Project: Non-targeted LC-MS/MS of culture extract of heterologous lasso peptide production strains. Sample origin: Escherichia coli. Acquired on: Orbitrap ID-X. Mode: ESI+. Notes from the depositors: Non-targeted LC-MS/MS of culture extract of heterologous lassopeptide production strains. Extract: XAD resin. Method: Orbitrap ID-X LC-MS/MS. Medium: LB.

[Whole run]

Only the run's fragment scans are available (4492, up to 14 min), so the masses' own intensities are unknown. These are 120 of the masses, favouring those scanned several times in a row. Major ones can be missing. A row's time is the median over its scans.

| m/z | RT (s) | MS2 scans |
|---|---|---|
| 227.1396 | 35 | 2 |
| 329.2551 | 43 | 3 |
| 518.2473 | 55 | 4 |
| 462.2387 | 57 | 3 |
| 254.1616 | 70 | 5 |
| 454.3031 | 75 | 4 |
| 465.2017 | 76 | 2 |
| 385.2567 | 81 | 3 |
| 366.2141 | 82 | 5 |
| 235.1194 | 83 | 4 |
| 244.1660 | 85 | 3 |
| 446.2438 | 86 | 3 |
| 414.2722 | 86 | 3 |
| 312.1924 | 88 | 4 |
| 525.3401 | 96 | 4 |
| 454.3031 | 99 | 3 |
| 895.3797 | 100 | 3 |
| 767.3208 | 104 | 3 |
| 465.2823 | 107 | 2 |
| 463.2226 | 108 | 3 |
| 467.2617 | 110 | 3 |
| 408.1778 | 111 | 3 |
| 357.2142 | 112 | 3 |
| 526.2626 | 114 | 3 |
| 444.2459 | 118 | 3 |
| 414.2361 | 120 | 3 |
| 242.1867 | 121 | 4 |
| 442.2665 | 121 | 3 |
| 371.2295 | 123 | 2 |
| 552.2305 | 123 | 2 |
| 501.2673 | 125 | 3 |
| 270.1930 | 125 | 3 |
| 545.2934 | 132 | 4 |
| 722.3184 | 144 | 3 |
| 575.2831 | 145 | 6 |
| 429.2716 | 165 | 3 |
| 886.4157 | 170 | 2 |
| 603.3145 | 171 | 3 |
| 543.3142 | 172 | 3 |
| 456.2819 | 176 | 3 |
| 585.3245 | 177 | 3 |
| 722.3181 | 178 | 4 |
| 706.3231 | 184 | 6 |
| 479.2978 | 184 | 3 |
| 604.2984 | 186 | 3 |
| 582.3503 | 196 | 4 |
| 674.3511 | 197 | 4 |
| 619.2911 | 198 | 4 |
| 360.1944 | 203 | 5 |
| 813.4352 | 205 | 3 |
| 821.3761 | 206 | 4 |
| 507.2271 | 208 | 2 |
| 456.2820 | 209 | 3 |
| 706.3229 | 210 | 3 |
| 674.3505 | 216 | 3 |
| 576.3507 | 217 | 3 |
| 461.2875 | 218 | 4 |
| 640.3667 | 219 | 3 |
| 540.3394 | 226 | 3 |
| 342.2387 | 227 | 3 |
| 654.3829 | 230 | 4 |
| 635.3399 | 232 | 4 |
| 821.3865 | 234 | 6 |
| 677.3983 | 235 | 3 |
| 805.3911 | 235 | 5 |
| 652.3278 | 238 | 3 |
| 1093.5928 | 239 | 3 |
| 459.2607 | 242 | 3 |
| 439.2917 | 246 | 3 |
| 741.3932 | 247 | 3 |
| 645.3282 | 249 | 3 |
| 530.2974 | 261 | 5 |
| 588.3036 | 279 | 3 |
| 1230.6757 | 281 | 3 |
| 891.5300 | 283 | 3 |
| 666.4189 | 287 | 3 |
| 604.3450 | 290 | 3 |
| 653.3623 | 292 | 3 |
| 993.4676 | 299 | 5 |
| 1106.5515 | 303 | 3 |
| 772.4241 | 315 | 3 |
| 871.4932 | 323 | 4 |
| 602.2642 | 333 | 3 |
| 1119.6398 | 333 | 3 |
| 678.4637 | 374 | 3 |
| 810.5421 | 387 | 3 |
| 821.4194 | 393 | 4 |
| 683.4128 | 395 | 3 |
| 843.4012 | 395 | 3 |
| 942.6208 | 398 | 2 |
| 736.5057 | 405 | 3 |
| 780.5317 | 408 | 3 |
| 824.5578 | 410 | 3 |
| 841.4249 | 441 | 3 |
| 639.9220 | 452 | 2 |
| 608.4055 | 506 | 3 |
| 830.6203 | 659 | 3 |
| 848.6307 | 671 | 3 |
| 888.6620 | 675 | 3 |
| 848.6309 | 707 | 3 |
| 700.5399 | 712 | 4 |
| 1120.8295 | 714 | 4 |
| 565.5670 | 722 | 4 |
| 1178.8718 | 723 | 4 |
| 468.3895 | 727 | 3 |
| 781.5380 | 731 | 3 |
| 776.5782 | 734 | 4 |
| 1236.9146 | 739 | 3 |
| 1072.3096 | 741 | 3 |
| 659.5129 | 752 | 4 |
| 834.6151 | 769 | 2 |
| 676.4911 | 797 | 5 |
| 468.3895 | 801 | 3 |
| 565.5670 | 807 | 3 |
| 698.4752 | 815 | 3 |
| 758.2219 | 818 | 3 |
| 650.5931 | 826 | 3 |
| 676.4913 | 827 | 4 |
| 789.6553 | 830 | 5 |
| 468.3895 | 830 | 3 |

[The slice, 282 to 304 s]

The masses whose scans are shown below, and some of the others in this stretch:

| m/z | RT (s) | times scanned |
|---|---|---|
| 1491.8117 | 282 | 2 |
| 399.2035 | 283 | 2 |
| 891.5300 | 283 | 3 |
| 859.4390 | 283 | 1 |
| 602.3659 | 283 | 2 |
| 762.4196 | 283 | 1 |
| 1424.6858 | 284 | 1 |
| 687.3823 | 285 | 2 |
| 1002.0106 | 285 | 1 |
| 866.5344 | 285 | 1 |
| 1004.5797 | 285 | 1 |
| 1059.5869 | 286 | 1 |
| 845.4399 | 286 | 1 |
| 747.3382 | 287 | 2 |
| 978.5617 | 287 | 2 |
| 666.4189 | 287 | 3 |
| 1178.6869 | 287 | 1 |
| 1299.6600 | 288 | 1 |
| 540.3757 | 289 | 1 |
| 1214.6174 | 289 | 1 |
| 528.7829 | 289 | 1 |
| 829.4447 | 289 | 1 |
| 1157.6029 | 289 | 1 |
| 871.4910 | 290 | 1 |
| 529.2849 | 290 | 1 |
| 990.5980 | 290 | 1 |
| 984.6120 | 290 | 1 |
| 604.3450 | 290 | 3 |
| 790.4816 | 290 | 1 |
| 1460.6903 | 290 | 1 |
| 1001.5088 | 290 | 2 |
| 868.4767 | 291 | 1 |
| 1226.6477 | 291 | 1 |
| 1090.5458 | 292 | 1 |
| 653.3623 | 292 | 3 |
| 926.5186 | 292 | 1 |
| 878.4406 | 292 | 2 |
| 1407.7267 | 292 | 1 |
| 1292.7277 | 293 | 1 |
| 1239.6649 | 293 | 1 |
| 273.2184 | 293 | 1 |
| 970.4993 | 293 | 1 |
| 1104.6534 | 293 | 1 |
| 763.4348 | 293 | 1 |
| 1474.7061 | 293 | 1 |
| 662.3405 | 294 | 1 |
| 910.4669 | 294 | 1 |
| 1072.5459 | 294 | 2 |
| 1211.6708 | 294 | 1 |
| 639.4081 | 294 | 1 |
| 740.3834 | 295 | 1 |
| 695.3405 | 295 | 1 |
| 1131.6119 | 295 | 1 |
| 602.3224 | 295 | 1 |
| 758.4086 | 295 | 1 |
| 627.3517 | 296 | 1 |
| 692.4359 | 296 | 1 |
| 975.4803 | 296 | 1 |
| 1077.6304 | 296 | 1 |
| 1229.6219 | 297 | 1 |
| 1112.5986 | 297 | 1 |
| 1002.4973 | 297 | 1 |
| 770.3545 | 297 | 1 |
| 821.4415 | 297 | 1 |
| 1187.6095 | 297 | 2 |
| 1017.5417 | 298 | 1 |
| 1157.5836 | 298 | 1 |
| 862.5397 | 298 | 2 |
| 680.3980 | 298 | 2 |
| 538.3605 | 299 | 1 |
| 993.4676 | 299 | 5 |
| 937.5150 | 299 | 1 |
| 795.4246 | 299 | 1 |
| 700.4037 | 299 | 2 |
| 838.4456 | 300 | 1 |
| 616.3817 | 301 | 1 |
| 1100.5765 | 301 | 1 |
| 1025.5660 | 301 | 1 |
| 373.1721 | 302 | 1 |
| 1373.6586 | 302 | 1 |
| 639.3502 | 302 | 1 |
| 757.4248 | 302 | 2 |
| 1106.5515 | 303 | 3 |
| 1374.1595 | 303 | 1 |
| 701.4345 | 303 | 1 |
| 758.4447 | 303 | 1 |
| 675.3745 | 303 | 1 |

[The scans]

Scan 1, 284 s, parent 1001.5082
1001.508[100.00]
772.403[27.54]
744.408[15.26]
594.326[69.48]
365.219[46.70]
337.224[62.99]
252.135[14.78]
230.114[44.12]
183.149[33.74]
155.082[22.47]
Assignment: [M+H]+ of C50H68N10O12; a weak lead is CCC(C)C(NC(=O)C1CCCN1C(=O)CNC(=O)C1CCCN1C(=O)C(Cc1ccccc1)NC(=O)C1CCCN1C(=O)C(N)Cc1ccc(O)cc1)C(=O)N1CCCC1C(=O)NC(CC(N)=O)C(=O)O or something close to it. Likely class: Carboxylic acids and derivatives.
Peak assignments:
  155.082 C7H11N2O2+
  183.149 C10H19N2O+
  252.135 C12H18N3O3+
  337.224 C17H29N4O3+
  1001.508 C50H69N10O12+ precursor
Candidates for C50H68N10O12 [M+H]+, with the chance of each:
  CCC(C)C(NC(=O)C1CCCN1C(=O)CNC(=O)C1CCCN1C(=O)C(Cc1ccccc1)NC(=O)C1CCCN1C(=O)C(N)Cc1ccc(O)cc1)C(=O)N1CCCC1C(=O)NC(CC(N)=O)C(=O)O, p=0.38
  something else, p=0.62

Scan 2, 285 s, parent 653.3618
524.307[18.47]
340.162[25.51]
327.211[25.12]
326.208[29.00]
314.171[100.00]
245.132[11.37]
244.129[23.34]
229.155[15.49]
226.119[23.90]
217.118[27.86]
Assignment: Ion C29H49N8O9+, likely [M+H]+ of C29H48N8O9; structure open. This scan alone may not settle the call.
Peak assignments:
  217.118 C9H17N2O4+
  226.119 C10H16N3O3+
  229.155 C11H21N2O3+
  244.129 C10H18N3O4+
  340.162 C14H22N5O5+
  524.307 C25H42N5O7+

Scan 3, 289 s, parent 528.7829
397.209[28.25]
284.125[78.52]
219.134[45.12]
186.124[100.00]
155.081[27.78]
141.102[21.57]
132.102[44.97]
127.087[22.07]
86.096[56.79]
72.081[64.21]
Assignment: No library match. No formula scored well. Low-mass fragments fit 155.081 C7H11N2O2+, 141.102 C7H13N2O+, 132.102 C6H14NO2+, 127.087 C6H11N2O+, 86.096 C5H12N+, 72.081 C4H10N+.

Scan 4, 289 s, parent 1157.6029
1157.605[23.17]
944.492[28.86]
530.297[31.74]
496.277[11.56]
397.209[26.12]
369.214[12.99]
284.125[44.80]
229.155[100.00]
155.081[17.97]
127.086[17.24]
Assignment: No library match. No formula scored well. Low-mass fragments fit 155.081 C7H11N2O2+, 127.086 C6H11N2O+.

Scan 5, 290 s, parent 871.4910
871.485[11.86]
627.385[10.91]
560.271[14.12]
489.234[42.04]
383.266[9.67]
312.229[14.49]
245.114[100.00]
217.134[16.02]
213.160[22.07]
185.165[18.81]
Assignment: Tentative composition C38H67N10O13+. This ion alone may not settle the call.
Peak assignments:
  185.165 C10H21N2O+
  213.160 C11H21N2O2+
  217.134 C13H17N2O+
  312.229 C16H30N3O3+
  871.485 C38H67N10O13+ precursor

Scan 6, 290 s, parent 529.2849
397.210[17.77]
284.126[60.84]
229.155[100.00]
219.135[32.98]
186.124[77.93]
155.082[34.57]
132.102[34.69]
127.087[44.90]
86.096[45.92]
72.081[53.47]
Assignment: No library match. No formula scored well. Low-mass fragments fit 155.082 C7H11N2O2+, 132.102 C6H14NO2+, 127.087 C6H11N2O+, 86.096 C5H12N+, 72.081 C4H10N+.

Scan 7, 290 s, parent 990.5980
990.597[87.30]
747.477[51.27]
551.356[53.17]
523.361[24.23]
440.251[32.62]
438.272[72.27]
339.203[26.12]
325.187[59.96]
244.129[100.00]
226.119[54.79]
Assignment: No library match. No formula scored well.

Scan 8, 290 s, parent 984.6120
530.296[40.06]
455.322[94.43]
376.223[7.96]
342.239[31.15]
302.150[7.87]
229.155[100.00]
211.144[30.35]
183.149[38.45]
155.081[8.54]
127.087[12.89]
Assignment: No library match. No formula scored well. Low-mass fragments fit 155.081 C7H11N2O2+, 127.087 C6H11N2O+.

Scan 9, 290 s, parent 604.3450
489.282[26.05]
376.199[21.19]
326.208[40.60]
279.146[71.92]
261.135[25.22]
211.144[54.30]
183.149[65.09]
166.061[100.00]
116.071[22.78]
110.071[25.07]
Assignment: Ion C29H46N7O7+, likely [M+H]+ of C29H45N7O7; structure open. Likely class: Polypeptides. This scan alone may not settle the call.
Peak assignments:
  110.071 C5H8N3+
  116.071 C5H10NO2+
  166.061 C7H8N3O2+
  183.149 C10H19N2O+
  211.144 C11H19N2O2+
  261.135 C13H17N4O2+
  279.146 C13H19N4O3+
  376.199 C18H26N5O4+
  489.282 C24H37N6O5+

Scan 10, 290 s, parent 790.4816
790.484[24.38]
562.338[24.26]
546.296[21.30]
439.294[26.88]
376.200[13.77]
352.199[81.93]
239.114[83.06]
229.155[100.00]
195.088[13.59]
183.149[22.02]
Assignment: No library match. No formula scored well.

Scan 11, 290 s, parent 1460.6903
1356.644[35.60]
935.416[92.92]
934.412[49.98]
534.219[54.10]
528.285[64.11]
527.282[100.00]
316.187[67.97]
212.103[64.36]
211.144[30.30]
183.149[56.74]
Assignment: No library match. No formula scored well.

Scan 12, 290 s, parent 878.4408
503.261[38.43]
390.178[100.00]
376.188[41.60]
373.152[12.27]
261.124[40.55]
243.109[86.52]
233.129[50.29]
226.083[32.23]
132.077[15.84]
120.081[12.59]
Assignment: Ion C43H60N9O11+, likely [M+H]+ of C43H59N9O11; structure open.
Peak assignments:
  120.081 C8H10N+
  132.077 C4H10N3O2+
  233.129 C13H17N2O2+
  261.124 C14H17N2O3+

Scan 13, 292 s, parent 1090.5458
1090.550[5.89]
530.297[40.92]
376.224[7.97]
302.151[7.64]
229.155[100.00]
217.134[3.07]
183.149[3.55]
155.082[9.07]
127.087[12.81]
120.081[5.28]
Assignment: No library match. No formula scored well. Low-mass fragments fit 155.082 C7H11N2O2+, 127.087 C6H11N2O+, 120.081 C8H10N+.

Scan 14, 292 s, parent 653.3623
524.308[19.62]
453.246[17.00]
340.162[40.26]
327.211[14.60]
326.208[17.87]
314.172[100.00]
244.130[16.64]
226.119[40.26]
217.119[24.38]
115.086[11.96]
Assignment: Ion C29H49N8O9+, likely [M+H]+ of C29H48N8O9; structure open. This scan alone may not settle the call.
Peak assignments:
  115.086 C5H11N2O+
  217.119 C9H17N2O4+
  226.119 C10H16N3O3+
  340.162 C14H22N5O5+
  524.308 C25H42N5O7+

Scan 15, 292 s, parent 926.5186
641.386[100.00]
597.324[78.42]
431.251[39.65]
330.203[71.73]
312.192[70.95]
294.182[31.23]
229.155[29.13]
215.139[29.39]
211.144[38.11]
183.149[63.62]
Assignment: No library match. No formula scored well.

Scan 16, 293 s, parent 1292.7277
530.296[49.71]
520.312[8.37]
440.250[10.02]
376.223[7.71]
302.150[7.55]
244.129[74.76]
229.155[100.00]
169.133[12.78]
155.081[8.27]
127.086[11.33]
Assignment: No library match. No formula scored well. Low-mass fragments fit 169.133 C9H17N2O+, 155.081 C7H11N2O2+, 127.086 C6H11N2O+.

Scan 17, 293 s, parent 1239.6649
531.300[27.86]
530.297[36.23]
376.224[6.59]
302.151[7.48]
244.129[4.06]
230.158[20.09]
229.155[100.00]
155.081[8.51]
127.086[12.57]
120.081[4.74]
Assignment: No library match. No formula scored well. Low-mass fragments fit 155.081 C7H11N2O2+, 127.086 C6H11N2O+.

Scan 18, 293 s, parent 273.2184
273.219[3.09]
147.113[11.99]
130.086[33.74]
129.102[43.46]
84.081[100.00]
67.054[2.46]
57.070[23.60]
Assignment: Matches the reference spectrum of Lys-C8:0. Formula C14H28N2O3, ion [M+H]+, structure CCCCCCCC(=O)NC(CCCCN)C(=O)O.
Peak assignments:
  57.070 C4H9+
  67.054 C5H7+
  84.081 C5H10N+
  129.102 C6H13N2O+
  130.086 C6H12NO2+
  147.113 C6H15N2O2+
  273.219 C14H29N2O3+ precursor

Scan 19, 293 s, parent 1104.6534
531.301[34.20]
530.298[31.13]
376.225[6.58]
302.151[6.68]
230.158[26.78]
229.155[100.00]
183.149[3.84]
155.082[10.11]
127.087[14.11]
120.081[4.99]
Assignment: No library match. No formula scored well. Low-mass fragments fit 155.082 C7H11N2O2+, 127.087 C6H11N2O+.

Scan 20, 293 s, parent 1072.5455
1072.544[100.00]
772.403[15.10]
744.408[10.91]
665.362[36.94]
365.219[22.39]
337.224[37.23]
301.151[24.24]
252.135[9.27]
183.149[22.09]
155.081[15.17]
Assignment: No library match. No formula scored well. Low-mass fragments fit 155.081 C7H11N2O2+.

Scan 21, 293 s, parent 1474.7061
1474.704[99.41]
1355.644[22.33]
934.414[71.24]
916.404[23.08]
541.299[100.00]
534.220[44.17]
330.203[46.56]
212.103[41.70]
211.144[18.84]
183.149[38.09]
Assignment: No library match. No formula scored well.

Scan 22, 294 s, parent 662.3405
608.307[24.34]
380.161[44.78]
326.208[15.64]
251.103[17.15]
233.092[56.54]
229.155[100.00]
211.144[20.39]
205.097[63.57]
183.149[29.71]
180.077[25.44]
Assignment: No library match. No formula scored well. Precursor loses 3 H2O to 608.307.

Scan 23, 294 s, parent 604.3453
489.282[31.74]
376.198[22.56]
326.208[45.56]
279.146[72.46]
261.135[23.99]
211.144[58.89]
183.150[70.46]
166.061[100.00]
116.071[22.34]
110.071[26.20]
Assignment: Ion C29H46N7O7+, likely [M+H]+ of C29H45N7O7; structure open.
Peak assignments:
  110.071 C5H8N3+
  116.071 C5H10NO2+
  166.061 C7H8N3O2+
  183.150 C10H19N2O+
  211.144 C11H19N2O2+
  261.135 C13H17N4O2+
  279.146 C13H19N4O3+
  376.198 C18H26N5O4+
  489.282 C24H37N6O5+

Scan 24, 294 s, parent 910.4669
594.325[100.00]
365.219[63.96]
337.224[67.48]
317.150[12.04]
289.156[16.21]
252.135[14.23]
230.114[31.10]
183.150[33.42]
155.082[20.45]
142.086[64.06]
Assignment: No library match. No formula scored well. Low-mass fragments fit 155.082 C7H11N2O2+, 142.086 C7H12NO2+.

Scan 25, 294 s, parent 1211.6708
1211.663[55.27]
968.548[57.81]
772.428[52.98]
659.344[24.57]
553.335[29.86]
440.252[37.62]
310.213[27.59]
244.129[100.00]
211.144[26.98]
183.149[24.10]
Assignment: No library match. No formula scored well.

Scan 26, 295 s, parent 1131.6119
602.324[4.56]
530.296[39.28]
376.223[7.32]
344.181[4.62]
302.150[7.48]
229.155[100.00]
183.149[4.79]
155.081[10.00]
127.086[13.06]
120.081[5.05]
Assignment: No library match. No formula scored well. Low-mass fragments fit 155.081 C7H11N2O2+, 127.086 C6H11N2O+, 120.081 C8H10N+.

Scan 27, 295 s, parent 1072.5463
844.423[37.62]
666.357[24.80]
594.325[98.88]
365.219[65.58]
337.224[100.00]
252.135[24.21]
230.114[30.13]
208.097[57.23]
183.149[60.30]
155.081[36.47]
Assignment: Tentative composition C53H74N11O13+.
Peak assignments:
  155.081 C7H11N2O2+
  183.149 C10H19N2O+
  208.097 C11H14NO3+
  252.135 C12H18N3O3+
  337.224 C17H29N4O3+

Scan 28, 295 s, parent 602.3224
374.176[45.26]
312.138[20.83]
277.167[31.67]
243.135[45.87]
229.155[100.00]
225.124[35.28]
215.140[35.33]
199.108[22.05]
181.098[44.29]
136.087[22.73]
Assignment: Ion C27H48N5O8S+, likely [M+H]+ of C27H47N5O8S; structure open.
Peak assignments:
  136.087 C7H10N3+
  181.098 C9H13N2O2+
  199.108 C9H15N2O3+
  215.140 C10H19N2O3+
  225.124 C11H17N2O3+
  229.155 C11H21N2O3+
  243.135 C11H19N2O4+
  277.167 C14H21N4O2+

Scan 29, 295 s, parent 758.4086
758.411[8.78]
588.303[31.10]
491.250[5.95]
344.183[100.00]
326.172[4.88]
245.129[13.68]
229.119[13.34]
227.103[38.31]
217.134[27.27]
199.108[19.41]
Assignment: Ion C37H56N7O10+, likely [M+H]+ of C37H55N7O10; structure open. Likely class: Carboxylic acids and derivatives.
Peak assignments:
  199.108 C9H15N2O3+
  217.134 C13H17N2O+
  245.129 C14H17N2O2+
  491.250 C24H35N4O7+
  588.303 C29H42N5O8+
  758.411 C37H56N7O10+ precursor
Candidates for C37H55N7O10 [M+H]+, with the chance of each:
  CC(NC(=O)C(N)C(C)C)C(=O)N1CCCC1C(=O)NC(Cc1ccccc1)C(=O)N1CCCC1C(=O)NC(CCC(=O)O)C(=O)NC(C(=O)O)C(C)C (in silico), p=0.22
  something else, p=0.78

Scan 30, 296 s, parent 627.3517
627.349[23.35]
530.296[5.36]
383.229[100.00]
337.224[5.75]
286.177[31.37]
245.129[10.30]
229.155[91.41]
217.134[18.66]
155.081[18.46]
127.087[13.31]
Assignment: [M+H]+ of C32H46N6O7; probably Isoleucine, L-prolyl-phenylalanyl-prolylglycyl-prolyl-, CCC(C)C(NC(=O)C1CCCN1C(=O)CNC(=O)C1CCCN1C(=O)C(Cc1ccccc1)NC(=O)C1CCCN1)C(=O)O or a near isomer. Likely class: Polypeptides.
Peak assignments:
  127.087 C6H11N2O+
  155.081 C7H11N2O2+
  217.134 C13H17N2O+
  229.155 C11H21N2O3+
  245.129 C14H17N2O2+
  286.177 C13H24N3O4+
  337.224 C17H29N4O3+
  383.229 C18H31N4O5+
  530.296 C27H40N5O6+ (loss of C5H7NO)
  627.349 C32H47N6O7+ precursor

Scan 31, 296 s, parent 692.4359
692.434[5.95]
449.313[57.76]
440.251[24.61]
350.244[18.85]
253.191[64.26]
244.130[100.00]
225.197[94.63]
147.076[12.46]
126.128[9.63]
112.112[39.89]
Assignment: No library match. No formula scored well. Low-mass fragments fit 147.076 C5H11N2O3+, 126.128 C8H16N+, 112.112 C7H14N+.

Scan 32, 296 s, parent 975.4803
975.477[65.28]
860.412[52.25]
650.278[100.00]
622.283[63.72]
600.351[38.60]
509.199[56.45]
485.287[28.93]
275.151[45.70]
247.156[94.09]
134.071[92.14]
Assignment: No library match. No formula scored well. Low-mass fragments fit 134.071 C7H8N3+.

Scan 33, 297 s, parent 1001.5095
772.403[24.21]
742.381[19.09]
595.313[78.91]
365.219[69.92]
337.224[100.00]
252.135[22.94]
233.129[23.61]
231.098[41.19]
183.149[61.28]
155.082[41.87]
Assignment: [M+H]+ of C50H68N10O12; a weak lead is CCC(C)C(NC(=O)C1CCCN1C(=O)CNC(=O)C1CCCN1C(=O)C(Cc1ccccc1)NC(=O)C1CCCN1C(=O)C(N)Cc1ccc(O)cc1)C(=O)N1CCCC1C(=O)NC(CC(N)=O)C(=O)O or something close to it.
Peak assignments:
  155.082 C7H11N2O2+
  183.149 C10H19N2O+
  233.129 C13H17N2O2+
  252.135 C12H18N3O3+
  337.224 C17H29N4O3+

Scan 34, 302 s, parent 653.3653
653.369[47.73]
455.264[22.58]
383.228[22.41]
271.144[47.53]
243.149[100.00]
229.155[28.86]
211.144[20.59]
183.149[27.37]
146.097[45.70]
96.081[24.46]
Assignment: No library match. Tentative formulas, best first: C33H53N2O11+ 0.22. Low-mass fragments fit 146.097 C10H12N+, 96.081 C6H10N+.

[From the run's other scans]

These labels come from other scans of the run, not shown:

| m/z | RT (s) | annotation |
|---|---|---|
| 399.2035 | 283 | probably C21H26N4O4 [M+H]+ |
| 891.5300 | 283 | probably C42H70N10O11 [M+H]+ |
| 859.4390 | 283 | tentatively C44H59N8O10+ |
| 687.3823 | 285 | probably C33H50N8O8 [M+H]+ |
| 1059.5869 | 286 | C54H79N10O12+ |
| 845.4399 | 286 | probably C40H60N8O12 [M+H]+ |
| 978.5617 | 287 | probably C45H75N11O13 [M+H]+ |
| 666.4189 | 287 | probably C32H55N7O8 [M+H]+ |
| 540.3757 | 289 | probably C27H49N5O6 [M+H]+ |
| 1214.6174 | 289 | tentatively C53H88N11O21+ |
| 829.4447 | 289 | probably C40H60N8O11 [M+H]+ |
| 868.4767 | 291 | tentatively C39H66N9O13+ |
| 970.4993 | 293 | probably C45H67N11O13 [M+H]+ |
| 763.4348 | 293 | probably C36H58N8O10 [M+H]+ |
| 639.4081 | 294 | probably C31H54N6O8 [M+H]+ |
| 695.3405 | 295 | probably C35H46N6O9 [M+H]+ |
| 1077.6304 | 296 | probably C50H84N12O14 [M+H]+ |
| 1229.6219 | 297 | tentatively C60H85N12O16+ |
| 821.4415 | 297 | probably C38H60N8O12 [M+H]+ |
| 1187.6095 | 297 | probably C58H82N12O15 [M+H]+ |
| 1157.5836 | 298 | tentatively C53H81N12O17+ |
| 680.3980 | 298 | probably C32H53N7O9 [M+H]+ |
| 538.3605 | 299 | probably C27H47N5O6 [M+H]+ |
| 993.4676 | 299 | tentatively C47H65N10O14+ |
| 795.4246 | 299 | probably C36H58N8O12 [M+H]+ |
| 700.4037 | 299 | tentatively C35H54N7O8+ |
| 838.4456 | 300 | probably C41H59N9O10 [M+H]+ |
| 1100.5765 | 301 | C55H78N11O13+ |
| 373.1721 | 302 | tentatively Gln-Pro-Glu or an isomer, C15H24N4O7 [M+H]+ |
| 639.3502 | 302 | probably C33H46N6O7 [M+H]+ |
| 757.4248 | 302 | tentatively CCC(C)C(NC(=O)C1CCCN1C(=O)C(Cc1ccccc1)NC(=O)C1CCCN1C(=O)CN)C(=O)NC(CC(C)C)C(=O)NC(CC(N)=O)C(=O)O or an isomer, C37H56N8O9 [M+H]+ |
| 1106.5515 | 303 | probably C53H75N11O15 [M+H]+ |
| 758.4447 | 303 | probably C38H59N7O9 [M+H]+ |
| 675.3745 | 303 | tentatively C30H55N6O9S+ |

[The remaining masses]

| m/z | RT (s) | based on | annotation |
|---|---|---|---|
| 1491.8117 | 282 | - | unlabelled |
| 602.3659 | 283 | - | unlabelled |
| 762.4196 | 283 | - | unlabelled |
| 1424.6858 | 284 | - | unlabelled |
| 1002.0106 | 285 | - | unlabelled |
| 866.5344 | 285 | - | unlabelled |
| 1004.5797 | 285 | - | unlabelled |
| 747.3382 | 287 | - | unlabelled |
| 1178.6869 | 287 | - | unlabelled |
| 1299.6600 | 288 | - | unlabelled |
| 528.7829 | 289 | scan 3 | unlabelled |
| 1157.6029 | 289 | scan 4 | unlabelled |
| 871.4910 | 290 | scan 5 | tentatively C38H67N10O13+ |
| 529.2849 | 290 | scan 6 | unlabelled |
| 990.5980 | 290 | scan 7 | unlabelled |
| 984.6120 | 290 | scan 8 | unlabelled |
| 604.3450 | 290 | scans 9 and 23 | probably C29H45N7O7 [M+H]+ |
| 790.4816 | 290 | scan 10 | unlabelled |
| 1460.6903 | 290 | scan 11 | unlabelled |
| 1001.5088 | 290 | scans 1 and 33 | tentatively CCC(C)C(NC(=O)C1CCCN1C(=O)CNC(=O)C1CCCN1C(=O)C(Cc1ccccc1)NC(=O)C1CCCN1C(=O)C(N)Cc1ccc(O)cc1)C(=O)N1CCCC1C(=O)NC(CC(N)=O)C(=O)O or an isomer, C50H68N10O12 [M+H]+ |
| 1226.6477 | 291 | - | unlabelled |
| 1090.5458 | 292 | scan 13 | unlabelled |
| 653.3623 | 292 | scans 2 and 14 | probably C29H48N8O9 [M+H]+ |
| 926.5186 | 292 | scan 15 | unlabelled |
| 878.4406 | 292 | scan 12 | probably C43H59N9O11 [M+H]+ |
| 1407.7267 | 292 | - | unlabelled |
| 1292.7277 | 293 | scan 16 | unlabelled |
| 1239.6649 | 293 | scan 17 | unlabelled |
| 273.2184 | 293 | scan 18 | putatively Lys-C8:0, C14H28N2O3 [M+H]+ |
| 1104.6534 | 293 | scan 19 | unlabelled |
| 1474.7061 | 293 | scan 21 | unlabelled |
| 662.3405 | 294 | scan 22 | unlabelled |
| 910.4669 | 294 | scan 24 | unlabelled |
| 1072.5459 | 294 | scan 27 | tentatively C53H74N11O13+ |
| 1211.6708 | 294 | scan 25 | unlabelled |
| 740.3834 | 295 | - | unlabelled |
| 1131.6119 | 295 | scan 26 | unlabelled |
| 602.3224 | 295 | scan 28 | probably C27H47N5O8S [M+H]+ |
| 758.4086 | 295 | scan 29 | probably C37H55N7O10 [M+H]+ |
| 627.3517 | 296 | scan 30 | likely Isoleucine, L-prolyl-phenylalanyl-prolylglycyl-prolyl- or an isomer, C32H46N6O7 [M+H]+ |
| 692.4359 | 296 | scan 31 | unlabelled |
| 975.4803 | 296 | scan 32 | unlabelled |
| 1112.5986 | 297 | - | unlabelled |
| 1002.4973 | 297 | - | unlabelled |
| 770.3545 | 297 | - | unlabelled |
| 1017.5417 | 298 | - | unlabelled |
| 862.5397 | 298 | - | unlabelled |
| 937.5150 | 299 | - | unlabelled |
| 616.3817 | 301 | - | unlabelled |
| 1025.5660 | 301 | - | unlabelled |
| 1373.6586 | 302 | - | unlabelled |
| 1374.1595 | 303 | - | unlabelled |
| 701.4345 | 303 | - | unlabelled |